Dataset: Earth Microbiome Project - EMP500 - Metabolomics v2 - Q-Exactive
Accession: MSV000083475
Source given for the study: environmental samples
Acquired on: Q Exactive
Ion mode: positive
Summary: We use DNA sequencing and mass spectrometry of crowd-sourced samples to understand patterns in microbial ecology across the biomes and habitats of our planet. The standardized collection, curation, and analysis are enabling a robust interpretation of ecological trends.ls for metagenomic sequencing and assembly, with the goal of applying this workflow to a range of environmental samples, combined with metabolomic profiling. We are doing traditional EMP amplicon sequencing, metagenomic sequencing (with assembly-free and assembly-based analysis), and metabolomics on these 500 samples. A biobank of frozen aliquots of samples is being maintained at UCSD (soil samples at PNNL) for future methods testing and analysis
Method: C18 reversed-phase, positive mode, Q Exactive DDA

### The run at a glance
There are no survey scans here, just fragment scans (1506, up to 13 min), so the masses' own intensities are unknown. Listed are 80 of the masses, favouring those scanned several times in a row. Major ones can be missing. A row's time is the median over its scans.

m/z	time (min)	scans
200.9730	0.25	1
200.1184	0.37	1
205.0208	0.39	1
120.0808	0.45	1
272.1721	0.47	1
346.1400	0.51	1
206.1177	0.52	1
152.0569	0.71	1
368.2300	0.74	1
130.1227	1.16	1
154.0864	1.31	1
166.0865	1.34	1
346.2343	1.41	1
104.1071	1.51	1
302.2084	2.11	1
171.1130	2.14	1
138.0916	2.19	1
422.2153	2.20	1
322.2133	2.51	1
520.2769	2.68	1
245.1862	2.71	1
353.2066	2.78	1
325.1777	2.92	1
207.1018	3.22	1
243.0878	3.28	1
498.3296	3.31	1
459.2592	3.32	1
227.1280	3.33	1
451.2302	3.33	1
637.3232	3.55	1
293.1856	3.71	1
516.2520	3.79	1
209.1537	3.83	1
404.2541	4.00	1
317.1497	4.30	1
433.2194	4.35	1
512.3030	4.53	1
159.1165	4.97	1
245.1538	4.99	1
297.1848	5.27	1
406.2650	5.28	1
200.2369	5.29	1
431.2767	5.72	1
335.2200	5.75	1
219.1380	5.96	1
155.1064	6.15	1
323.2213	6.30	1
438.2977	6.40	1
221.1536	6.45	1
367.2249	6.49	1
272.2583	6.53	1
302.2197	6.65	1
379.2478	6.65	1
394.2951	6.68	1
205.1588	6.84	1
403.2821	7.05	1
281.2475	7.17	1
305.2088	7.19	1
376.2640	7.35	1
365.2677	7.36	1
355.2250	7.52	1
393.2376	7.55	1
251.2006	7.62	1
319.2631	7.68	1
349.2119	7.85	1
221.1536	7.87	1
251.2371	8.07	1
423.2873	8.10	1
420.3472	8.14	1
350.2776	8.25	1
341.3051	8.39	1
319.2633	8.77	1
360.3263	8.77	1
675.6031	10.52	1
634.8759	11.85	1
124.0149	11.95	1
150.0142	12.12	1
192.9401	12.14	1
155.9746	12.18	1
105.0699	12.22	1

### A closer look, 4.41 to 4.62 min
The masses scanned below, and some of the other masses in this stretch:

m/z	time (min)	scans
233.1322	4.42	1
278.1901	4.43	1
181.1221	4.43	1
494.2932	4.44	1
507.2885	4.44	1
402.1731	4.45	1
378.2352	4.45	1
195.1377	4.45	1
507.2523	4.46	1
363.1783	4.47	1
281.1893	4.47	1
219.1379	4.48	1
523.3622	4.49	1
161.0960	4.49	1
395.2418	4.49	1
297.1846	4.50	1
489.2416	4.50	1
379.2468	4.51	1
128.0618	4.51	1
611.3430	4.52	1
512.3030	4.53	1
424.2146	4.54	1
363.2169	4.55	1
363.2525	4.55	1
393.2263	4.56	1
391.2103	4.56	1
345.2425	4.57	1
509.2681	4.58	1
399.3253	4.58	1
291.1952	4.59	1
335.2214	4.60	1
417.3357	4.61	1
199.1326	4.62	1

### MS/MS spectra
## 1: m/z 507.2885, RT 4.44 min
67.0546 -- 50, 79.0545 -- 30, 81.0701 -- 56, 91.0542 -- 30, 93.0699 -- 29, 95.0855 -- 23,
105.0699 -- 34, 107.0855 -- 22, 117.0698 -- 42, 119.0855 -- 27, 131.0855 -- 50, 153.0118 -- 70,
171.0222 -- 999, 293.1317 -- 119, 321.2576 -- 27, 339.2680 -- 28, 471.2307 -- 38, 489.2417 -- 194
Fragments with one fitting formula: 81.0701 C6H9+, 67.0546 C5H7+. Candidate ion formulas, none certain: C27H43N2O5S+, score 0.47; C35H39O3+, score 0.21. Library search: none.

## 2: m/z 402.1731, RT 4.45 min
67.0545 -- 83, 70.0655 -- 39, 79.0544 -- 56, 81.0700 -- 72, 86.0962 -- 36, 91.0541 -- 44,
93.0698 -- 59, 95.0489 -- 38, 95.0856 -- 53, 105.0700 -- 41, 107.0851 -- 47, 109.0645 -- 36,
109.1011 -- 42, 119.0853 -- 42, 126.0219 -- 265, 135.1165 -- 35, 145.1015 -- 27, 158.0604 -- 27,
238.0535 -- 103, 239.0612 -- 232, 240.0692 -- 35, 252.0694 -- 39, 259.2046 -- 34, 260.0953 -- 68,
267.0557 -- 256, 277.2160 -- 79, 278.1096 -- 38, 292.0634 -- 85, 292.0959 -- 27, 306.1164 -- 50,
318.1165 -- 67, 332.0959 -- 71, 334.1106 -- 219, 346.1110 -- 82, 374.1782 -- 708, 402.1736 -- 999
Neutral losses: CO to 374.1782, C4H8 to 346.1110, C5H8 to 334.1106. Candidate ion formulas, none certain: C22H28NO4S+, score 0.84. The first would be C22H27NO4S as [M+H]+. Under C22H28NO4S+: assigned product ions: 374.1782 C21H28NO3S+, 346.1110 C18H20NO4S+, 334.1106 C17H20NO4S+, 332.0959 C17H18NO4S+, 318.1165 C17H20NO3S+, 306.1164 C16H20NO3S+, 292.0634 C14H14NO4S+, 260.0953 C11H18NO4S+, 252.0694 C12H14NO3S+, 240.0692 C11H14NO3S+, 238.0535 C11H12NO3S+, 135.1165 C10H15+, 126.0219 C2H8NO3S+, 119.0853 C9H11+, 109.1011 C8H13+, 109.0645 C7H9O+, 107.0851 C8H11+, 105.0700 C8H9+, 95.0856 C7H11+, 95.0489 C6H7O+, 93.0698 C7H9+, 91.0541 C7H7+, 86.0962 C5H12N+, 81.0700 C6H9+, 79.0544 C6H7+, 70.0655 C4H8N+, 67.0545 C5H7+. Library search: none.

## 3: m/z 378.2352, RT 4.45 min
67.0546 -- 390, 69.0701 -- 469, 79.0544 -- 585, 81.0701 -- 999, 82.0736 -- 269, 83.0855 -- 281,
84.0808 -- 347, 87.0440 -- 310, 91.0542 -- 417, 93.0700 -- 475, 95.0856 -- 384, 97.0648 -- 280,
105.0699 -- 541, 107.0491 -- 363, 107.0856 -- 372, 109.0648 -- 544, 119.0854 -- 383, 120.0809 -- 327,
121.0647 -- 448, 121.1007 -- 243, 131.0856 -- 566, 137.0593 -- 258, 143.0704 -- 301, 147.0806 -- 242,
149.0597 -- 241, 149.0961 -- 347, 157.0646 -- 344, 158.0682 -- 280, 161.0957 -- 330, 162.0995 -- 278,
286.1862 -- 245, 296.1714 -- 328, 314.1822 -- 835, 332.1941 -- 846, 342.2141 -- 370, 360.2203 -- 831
Neutral losses: 2 H2O to 342.2141, C2H6O to 332.1941. Fragments with one fitting formula: 149.0961 C10H13O+, 143.0704 C7H11O3+, 131.0856 C10H11+, 121.0647 C8H9O+, 120.0809 C8H10N+, 119.0854 C9H11+, 109.0648 C7H9O+, 107.0856 C8H11+, 107.0491 C7H7O+, 105.0699 C8H9+, 97.0648 C6H9O+, 95.0856 C7H11+, 93.0700 C7H9+, 91.0542 C7H7+, 87.0440 C4H7O2+, 84.0808 C5H10N+, 83.0855 C6H11+, 81.0701 C6H9+, 79.0544 C6H7+, 69.0701 C5H9+, 67.0546 C5H7+. Formula: undetermined. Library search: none.

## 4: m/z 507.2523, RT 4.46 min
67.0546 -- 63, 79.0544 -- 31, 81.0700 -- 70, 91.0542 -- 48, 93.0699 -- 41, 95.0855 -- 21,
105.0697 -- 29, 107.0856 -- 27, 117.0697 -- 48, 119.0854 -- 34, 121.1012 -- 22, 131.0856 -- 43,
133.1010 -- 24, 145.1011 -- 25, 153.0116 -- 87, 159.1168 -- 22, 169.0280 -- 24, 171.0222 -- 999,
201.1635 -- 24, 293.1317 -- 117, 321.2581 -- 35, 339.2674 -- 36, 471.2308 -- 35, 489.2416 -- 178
Ion formula probably C26H39N2O6S+.
Peak assignments:
- 67.0546 C5H7+
- 81.0700 C6H9+
- 91.0542 C7H7+
- 93.0699 C7H9+
- 117.0697 C9H9+
- 131.0856 C10H11+
- 153.0116 C6H5N2OS+
- 293.1317 C15H21N2O2S+
- 489.2416 C26H37N2O5S+ (loss of H2O)

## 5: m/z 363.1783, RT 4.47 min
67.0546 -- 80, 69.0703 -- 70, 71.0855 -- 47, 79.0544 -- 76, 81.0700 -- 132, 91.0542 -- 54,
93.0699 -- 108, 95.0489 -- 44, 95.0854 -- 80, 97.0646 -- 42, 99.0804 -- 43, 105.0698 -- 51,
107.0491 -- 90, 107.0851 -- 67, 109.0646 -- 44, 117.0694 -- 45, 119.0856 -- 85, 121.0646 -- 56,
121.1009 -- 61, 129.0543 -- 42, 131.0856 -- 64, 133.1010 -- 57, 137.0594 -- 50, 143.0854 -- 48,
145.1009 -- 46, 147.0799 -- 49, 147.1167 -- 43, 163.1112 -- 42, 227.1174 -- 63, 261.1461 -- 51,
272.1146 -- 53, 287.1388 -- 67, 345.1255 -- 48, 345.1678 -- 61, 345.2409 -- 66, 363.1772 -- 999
Ion formula probably C18H28NaO6+.
Peak assignments:
- 67.0546 C5H7+
- 69.0703 C5H9+
- 71.0855 C5H11+
- 79.0544 C6H7+
- 81.0700 C6H9+
- 91.0542 C7H7+
- 93.0699 C7H9+
- 95.0489 C6H7O+
- 95.0854 C7H11+
- 97.0646 C6H9O+
- 99.0804 C6H11O+
- 105.0698 C8H9+
- 107.0491 C7H7O+
- 107.0851 C8H11+
- 109.0646 C7H9O+
- 117.0694 C9H9+
- 119.0856 C9H11+
- 121.0646 C8H9O+
- 129.0543 C6H9O3+
- 131.0856 C10H11+
- 137.0594 C8H9O2+
- 143.0854 C11H11+
- 145.1009 C11H13+
- 147.0799 C10H11O+
- 147.1167 C11H15+
- 163.1112 C11H15O+
- 261.1461 C14H22NaO3+
- 345.1678 C18H26NaO5+ (loss of H2O)
- 363.1772 C18H28NaO6+ (precursor)

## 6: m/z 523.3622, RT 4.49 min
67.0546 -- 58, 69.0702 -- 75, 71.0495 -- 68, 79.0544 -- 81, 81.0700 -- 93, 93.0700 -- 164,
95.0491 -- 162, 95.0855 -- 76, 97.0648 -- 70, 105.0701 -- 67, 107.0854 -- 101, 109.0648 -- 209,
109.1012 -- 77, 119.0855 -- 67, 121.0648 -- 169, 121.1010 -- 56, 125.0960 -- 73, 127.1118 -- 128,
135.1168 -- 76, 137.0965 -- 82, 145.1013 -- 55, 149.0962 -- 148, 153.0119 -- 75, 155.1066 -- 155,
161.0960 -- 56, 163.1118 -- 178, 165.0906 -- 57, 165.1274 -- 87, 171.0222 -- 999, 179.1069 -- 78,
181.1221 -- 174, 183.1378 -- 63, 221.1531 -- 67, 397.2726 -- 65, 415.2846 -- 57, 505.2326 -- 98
Fragments with one fitting formula: 165.1274 C11H17O+, 163.1118 C11H15O+, 155.1066 C9H15O2+, 149.0962 C10H13O+, 145.1013 C11H13+, 137.0965 C9H13O+, 135.1168 C10H15+, 127.1118 C8H15O+, 125.0960 C8H13O+, 121.0648 C8H9O+, 119.0855 C9H11+, 109.1012 C8H13+, 109.0648 C7H9O+, 107.0854 C8H11+, 105.0701 C8H9+, 97.0648 C6H9O+, 95.0855 C7H11+, 95.0491 C6H7O+, 93.0700 C7H9+, 81.0700 C6H9+, 79.0544 C6H7+, 71.0495 C4H7O+, 69.0702 C5H9+, 67.0546 C5H7+. Formula: undetermined. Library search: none.

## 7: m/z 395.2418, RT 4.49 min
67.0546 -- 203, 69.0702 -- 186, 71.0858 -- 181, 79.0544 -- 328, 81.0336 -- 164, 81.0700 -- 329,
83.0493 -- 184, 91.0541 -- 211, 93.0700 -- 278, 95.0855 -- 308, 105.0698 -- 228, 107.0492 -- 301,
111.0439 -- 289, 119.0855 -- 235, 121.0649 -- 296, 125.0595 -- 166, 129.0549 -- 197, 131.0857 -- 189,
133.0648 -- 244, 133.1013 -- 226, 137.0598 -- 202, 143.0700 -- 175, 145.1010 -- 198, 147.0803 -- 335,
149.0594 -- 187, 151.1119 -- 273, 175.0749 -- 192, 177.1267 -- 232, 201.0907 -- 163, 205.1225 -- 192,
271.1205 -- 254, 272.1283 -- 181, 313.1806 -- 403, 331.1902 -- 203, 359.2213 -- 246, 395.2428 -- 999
Ion formula probably C22H35O6+.
Peak assignments:
- 67.0546 C5H7+
- 69.0702 C5H9+
- 71.0858 C5H11+
- 79.0544 C6H7+
- 81.0336 C5H5O+
- 81.0700 C6H9+
- 83.0493 C5H7O+
- 91.0541 C7H7+
- 93.0700 C7H9+
- 95.0855 C7H11+
- 105.0698 C8H9+
- 107.0492 C7H7O+
- 111.0439 C6H7O2+
- 119.0855 C9H11+
- 121.0649 C8H9O+
- 125.0595 C7H9O2+
- 129.0549 C6H9O3+
- 131.0857 C10H11+
- 133.0648 C9H9O+
- 137.0598 C8H9O2+
- 143.0700 C7H11O3+
- 145.1010 C11H13+
- 147.0803 C10H11O+
- 149.0594 C9H9O2+
- 151.1119 C10H15O+
- 175.0749 C11H11O2+
- 177.1267 C12H17O+
- 201.0907 C13H13O2+
- 205.1225 C13H17O2+
- 313.1806 C20H25O3+
- 331.1902 C20H27O4+
- 359.2213 C22H31O4+ (loss of 2 H2O)
- 395.2428 C22H35O6+ (precursor)

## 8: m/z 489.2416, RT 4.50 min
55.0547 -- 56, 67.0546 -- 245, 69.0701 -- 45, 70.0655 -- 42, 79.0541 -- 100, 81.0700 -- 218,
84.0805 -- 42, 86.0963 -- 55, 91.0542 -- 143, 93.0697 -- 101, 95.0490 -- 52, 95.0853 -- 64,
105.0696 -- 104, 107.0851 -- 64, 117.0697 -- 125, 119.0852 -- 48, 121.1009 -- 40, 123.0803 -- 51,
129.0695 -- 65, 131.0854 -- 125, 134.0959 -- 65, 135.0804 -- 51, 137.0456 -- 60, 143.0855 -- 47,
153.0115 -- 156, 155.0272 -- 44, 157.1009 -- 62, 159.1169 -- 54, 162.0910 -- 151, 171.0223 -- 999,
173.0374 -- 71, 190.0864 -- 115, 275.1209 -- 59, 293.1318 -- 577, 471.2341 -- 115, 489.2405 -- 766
Candidate ion formulas, none certain: C26H37N2O5S+, score 0.84. The first would be C26H36N2O5S as [M+H]+. Under C26H37N2O5S+: peaks explained: 275.1209 C15H19N2OS+, 190.0864 C11H12NO2+, 173.0374 C6H9N2O2S+, 162.0910 C10H12NO+, 159.1169 C12H15+, 157.1009 C12H13+, 155.0272 C6H7N2OS+, 153.0115 C6H5N2OS+, 143.0855 C11H11+, 135.0804 C9H11O+, 134.0959 C9H12N+, 131.0854 C10H11+, 129.0695 C10H9+, 123.0803 C8H11O+, 119.0852 C9H11+, 117.0697 C9H9+, 107.0851 C8H11+, 105.0696 C8H9+, 95.0853 C7H11+, 95.0490 C6H7O+, 93.0697 C7H9+, 91.0542 C7H7+, 86.0963 C5H12N+, 84.0805 C5H10N+, 81.0700 C6H9+, 79.0541 C6H7+, 70.0655 C4H8N+, 69.0701 C5H9+, 67.0546 C5H7+, 55.0547 C4H7+. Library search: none.

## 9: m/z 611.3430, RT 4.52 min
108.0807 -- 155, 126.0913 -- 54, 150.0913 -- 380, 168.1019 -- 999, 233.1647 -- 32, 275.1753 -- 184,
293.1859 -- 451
Ion formula probably C33H47N4O7+. A better scan would help confirm this.
Peak assignments:
- 108.0807 C7H10N+
- 126.0913 C7H12NO+
- 150.0913 C9H12NO+
- 168.1019 C9H14NO2+
- 275.1753 C16H23N2O2+
- 293.1859 C16H25N2O3+

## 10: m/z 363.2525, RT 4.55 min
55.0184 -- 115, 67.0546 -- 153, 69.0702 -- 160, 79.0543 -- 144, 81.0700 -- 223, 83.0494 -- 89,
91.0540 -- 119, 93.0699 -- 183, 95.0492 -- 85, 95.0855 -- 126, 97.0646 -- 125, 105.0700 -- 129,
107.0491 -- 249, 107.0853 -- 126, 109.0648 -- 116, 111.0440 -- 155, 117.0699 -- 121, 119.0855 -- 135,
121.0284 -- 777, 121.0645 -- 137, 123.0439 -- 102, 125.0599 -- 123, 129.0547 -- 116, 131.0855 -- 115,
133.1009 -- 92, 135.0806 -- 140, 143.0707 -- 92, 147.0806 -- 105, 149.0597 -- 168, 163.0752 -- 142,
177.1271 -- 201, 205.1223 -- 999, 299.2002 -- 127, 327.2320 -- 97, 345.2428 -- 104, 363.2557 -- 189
The ion is C22H35O4+.
Peak assignments:
- 55.0184 C3H3O+
- 67.0546 C5H7+
- 69.0702 C5H9+
- 79.0543 C6H7+
- 81.0700 C6H9+
- 83.0494 C5H7O+
- 91.0540 C7H7+
- 93.0699 C7H9+
- 95.0492 C6H7O+
- 95.0855 C7H11+
- 97.0646 C6H9O+
- 105.0700 C8H9+
- 107.0491 C7H7O+
- 107.0853 C8H11+
- 109.0648 C7H9O+
- 111.0440 C6H7O2+
- 117.0699 C9H9+
- 119.0855 C9H11+
- 121.0284 C7H5O2+
- 121.0645 C8H9O+
- 123.0439 C7H7O2+
- 125.0599 C7H9O2+
- 129.0547 C6H9O3+
- 131.0855 C10H11+
- 135.0806 C9H11O+
- 143.0707 C7H11O3+
- 147.0806 C10H11O+
- 149.0597 C9H9O2+
- 163.0752 C10H11O2+
- 177.1271 C12H17O+
- 205.1223 C13H17O2+
- 299.2002 C20H27O2+
- 327.2320 C22H31O2+ (loss of 2 H2O)
- 345.2428 C22H33O3+ (loss of H2O)
- 363.2557 C22H35O4+ (precursor)

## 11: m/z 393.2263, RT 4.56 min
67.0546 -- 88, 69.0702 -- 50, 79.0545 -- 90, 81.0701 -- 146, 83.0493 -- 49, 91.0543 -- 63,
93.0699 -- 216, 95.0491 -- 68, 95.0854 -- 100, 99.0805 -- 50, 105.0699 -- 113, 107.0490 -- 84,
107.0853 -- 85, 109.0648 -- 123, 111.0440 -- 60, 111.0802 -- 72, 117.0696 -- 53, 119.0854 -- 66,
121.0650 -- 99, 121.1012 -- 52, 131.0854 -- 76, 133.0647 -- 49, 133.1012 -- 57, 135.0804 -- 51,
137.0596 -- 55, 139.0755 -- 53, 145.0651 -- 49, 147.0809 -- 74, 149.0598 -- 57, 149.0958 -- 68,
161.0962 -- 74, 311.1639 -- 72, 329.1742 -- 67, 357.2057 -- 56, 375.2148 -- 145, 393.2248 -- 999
Neutral losses: H2O to 375.2148, 2 H2O to 357.2057. Fragments with one fitting formula: 149.0958 C10H13O+, 135.0804 C9H11O+, 131.0854 C10H11+, 121.0650 C8H9O+, 119.0854 C9H11+, 117.0696 C9H9+, 111.0802 C7H11O+, 111.0440 C6H7O2+, 109.0648 C7H9O+, 107.0853 C8H11+, 107.0490 C7H7O+, 105.0699 C8H9+, 99.0805 C6H11O+, 95.0854 C7H11+, 95.0491 C6H7O+, 93.0699 C7H9+, 91.0543 C7H7+, 83.0493 C5H7O+, 81.0701 C6H9+, 79.0545 C6H7+, 69.0702 C5H9+, 67.0546 C5H7+. Formula: undetermined. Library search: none.

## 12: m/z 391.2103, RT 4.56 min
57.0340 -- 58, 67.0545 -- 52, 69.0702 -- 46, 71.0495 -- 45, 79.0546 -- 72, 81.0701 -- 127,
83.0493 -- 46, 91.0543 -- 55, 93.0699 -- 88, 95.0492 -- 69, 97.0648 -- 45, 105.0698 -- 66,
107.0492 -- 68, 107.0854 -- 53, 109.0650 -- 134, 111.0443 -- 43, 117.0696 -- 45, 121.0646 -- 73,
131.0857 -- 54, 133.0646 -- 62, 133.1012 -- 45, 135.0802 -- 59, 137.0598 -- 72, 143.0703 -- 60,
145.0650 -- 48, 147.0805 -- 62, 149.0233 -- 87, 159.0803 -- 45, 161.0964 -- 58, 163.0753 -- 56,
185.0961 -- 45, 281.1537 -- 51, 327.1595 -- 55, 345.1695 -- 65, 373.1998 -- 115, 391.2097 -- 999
Ion C20H32NaO6+, likely [M+Na]+ of C20H32O6; structure open.
Peak assignments:
- 57.0340 C3H5O+
- 67.0545 C5H7+
- 69.0702 C5H9+
- 71.0495 C4H7O+
- 79.0546 C6H7+
- 81.0701 C6H9+
- 83.0493 C5H7O+
- 91.0543 C7H7+
- 93.0699 C7H9+
- 95.0492 C6H7O+
- 97.0648 C6H9O+
- 105.0698 C8H9+
- 107.0492 C7H7O+
- 107.0854 C8H11+
- 109.0650 C7H9O+
- 111.0443 C6H7O2+
- 117.0696 C9H9+
- 121.0646 C8H9O+
- 131.0857 C10H11+
- 133.0646 C9H9O+
- 135.0802 C9H11O+
- 137.0598 C8H9O2+
- 143.0703 C7H11O3+
- 145.0650 C10H9O+
- 147.0805 C10H11O+
- 149.0233 C8H5O3+
- 159.0803 C11H11O+
- 161.0964 C11H13O+
- 163.0753 C10H11O2+
- 185.0961 C13H13O+
- 281.1537 C19H21O2+
- 373.1998 C20H30NaO5+ (loss of H2O)
- 391.2097 C20H32NaO6+ (precursor)

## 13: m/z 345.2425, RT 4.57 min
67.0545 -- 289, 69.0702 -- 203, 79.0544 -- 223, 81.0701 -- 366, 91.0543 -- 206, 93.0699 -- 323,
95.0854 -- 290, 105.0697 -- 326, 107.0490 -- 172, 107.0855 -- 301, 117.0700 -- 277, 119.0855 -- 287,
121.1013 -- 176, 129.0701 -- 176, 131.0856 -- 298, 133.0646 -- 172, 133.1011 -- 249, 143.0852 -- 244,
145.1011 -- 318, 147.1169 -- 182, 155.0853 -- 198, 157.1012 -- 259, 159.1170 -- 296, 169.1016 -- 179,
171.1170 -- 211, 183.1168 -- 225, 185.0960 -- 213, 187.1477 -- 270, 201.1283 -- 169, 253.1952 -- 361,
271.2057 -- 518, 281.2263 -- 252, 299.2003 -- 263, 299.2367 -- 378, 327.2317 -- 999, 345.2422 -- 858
The ion is C22H33O3+.
Peak assignments:
- 67.0545 C5H7+
- 69.0702 C5H9+
- 79.0544 C6H7+
- 81.0701 C6H9+
- 91.0543 C7H7+
- 93.0699 C7H9+
- 95.0854 C7H11+
- 105.0697 C8H9+
- 107.0490 C7H7O+
- 107.0855 C8H11+
- 117.0700 C9H9+
- 119.0855 C9H11+
- 129.0701 C10H9+
- 131.0856 C10H11+
- 133.0646 C9H9O+
- 143.0852 C11H11+
- 145.1011 C11H13+
- 147.1169 C11H15+
- 155.0853 C12H11+
- 157.1012 C12H13+
- 159.1170 C12H15+
- 169.1016 C13H13+
- 171.1170 C13H15+
- 183.1168 C14H15+
- 185.0960 C13H13O+
- 187.1477 C14H19+
- 201.1283 C14H17O+
- 253.1952 C19H25+ (loss of C3H8O3)
- 271.2057 C19H27O+ (loss of C3H6O2)
- 281.2263 C21H29+ (loss of CH2O2 + H2O)
- 299.2003 C20H27O2+ (loss of C2H6O)
- 299.2367 C21H31O+ (loss of CH2O2)
- 327.2317 C22H31O2+ (loss of H2O)
- 345.2422 C22H33O3+ (precursor)

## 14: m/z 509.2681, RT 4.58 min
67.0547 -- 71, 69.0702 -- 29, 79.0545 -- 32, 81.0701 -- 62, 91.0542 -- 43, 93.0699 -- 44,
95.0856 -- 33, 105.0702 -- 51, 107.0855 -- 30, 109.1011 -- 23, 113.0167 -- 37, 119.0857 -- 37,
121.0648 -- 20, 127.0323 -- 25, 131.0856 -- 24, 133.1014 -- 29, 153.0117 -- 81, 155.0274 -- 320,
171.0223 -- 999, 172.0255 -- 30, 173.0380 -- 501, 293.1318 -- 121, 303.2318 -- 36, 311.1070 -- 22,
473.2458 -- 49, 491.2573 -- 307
C26H41N2O6S+ fits the precursor's mass; [M+H]+ of C26H40N2O6S. Structure not assigned.
Peak assignments:
- 67.0547 C5H7+
- 81.0701 C6H9+
- 91.0542 C7H7+
- 93.0699 C7H9+
- 105.0702 C8H9+
- 153.0117 C6H5N2OS+
- 155.0274 C6H7N2OS+
- 293.1318 C15H21N2O2S+
- 473.2458 C26H37N2O4S+ (loss of 2 H2O)
- 491.2573 C26H39N2O5S+ (loss of H2O)

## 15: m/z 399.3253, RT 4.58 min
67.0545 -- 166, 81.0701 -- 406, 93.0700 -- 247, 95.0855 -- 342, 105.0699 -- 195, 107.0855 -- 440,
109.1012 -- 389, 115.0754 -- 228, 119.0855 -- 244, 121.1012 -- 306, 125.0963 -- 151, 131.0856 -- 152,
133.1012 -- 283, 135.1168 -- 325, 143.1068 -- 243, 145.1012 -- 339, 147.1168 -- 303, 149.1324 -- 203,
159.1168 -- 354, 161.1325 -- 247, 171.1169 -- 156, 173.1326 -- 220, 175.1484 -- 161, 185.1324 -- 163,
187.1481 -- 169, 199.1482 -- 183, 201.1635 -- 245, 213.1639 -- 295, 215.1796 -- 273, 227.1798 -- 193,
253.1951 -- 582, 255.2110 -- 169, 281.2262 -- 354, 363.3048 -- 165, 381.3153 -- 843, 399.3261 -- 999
The ion is C27H43O2+. Class: Steroids and steroid derivatives.
Peak assignments:
- 67.0545 C5H7+
- 81.0701 C6H9+
- 93.0700 C7H9+
- 95.0855 C7H11+
- 105.0699 C8H9+
- 107.0855 C8H11+
- 109.1012 C8H13+
- 115.0754 C6H11O2+
- 119.0855 C9H11+
- 125.0963 C8H13O+
- 131.0856 C10H11+
- 135.1168 C10H15+
- 143.1068 C8H15O2+
- 145.1012 C11H13+
- 147.1168 C11H15+
- 149.1324 C11H17+
- 159.1168 C12H15+
- 161.1325 C12H17+
- 171.1169 C13H15+
- 173.1326 C13H17+
- 175.1484 C13H19+
- 185.1324 C14H17+
- 187.1481 C14H19+
- 199.1482 C15H19+
- 201.1635 C15H21+
- 213.1639 C16H21+
- 215.1796 C16H23+
- 227.1798 C17H23+
- 253.1951 C19H25+
- 255.2110 C19H27+
- 281.2262 C21H29+
- 363.3048 C27H39+ (loss of 2 H2O)
- 381.3153 C27H41O+ (loss of H2O)
- 399.3261 C27H43O2+ (precursor)

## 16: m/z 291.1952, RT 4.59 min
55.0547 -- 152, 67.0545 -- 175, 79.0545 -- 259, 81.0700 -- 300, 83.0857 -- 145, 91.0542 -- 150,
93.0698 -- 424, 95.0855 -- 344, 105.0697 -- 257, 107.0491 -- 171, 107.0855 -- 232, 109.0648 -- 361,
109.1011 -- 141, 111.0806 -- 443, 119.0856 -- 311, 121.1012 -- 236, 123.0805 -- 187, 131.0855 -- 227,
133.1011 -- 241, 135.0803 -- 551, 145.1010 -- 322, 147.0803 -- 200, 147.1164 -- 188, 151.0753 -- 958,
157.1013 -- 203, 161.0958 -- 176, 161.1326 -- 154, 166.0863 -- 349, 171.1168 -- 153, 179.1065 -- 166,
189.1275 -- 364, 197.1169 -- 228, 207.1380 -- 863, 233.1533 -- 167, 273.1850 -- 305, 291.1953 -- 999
The ion is C18H27O3+.
Peak assignments:
- 55.0547 C4H7+
- 67.0545 C5H7+
- 79.0545 C6H7+
- 81.0700 C6H9+
- 83.0857 C6H11+
- 91.0542 C7H7+
- 93.0698 C7H9+
- 95.0855 C7H11+
- 105.0697 C8H9+
- 107.0491 C7H7O+
- 107.0855 C8H11+
- 109.0648 C7H9O+
- 109.1011 C8H13+
- 111.0806 C7H11O+
- 119.0856 C9H11+
- 123.0805 C8H11O+
- 131.0855 C10H11+
- 135.0803 C9H11O+
- 145.1010 C11H13+
- 147.0803 C10H11O+
- 147.1164 C11H15+
- 151.0753 C9H11O2+
- 157.1013 C12H13+
- 161.0958 C11H13O+
- 161.1326 C12H17+
- 171.1168 C13H15+
- 179.1065 C11H15O2+
- 189.1275 C13H17O+
- 197.1169 C11H17O3+ (loss of C7H10)
- 207.1380 C13H19O2+ (loss of C5H8O)
- 233.1533 C15H21O2+ (loss of C3H6O)
- 273.1850 C18H25O2+ (loss of H2O)
- 291.1953 C18H27O3+ (precursor)

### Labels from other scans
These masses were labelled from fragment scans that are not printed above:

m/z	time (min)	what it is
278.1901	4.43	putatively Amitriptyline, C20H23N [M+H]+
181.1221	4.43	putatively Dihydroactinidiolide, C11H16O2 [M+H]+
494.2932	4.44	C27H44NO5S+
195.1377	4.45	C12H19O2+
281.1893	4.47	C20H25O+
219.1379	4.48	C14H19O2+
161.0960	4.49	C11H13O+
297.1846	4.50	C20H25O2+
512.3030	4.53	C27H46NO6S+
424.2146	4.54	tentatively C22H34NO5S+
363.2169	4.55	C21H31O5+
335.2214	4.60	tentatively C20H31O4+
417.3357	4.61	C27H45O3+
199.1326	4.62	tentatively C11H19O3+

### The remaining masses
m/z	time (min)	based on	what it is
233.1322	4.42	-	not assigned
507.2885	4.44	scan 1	not assigned
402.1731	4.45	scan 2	not assigned
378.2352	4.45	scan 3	not assigned
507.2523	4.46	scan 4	tentatively C26H39N2O6S+
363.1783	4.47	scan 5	tentatively C18H28NaO6+
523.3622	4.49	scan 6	not assigned
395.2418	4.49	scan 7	tentatively C22H35O6+
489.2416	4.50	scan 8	not assigned
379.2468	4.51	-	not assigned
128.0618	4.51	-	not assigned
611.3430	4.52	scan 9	tentatively C33H47N4O7+
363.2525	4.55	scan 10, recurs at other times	C22H35O4+ (perhaps background, or a peak's tail)
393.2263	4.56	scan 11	not assigned
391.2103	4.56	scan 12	probably C20H32O6 [M+Na]+
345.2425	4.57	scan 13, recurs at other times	C22H33O3+ (perhaps background, or a peak's tail)
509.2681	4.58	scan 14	probably C26H40N2O6S [M+H]+
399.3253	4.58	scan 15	C27H43O2+
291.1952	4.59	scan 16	C18H27O3+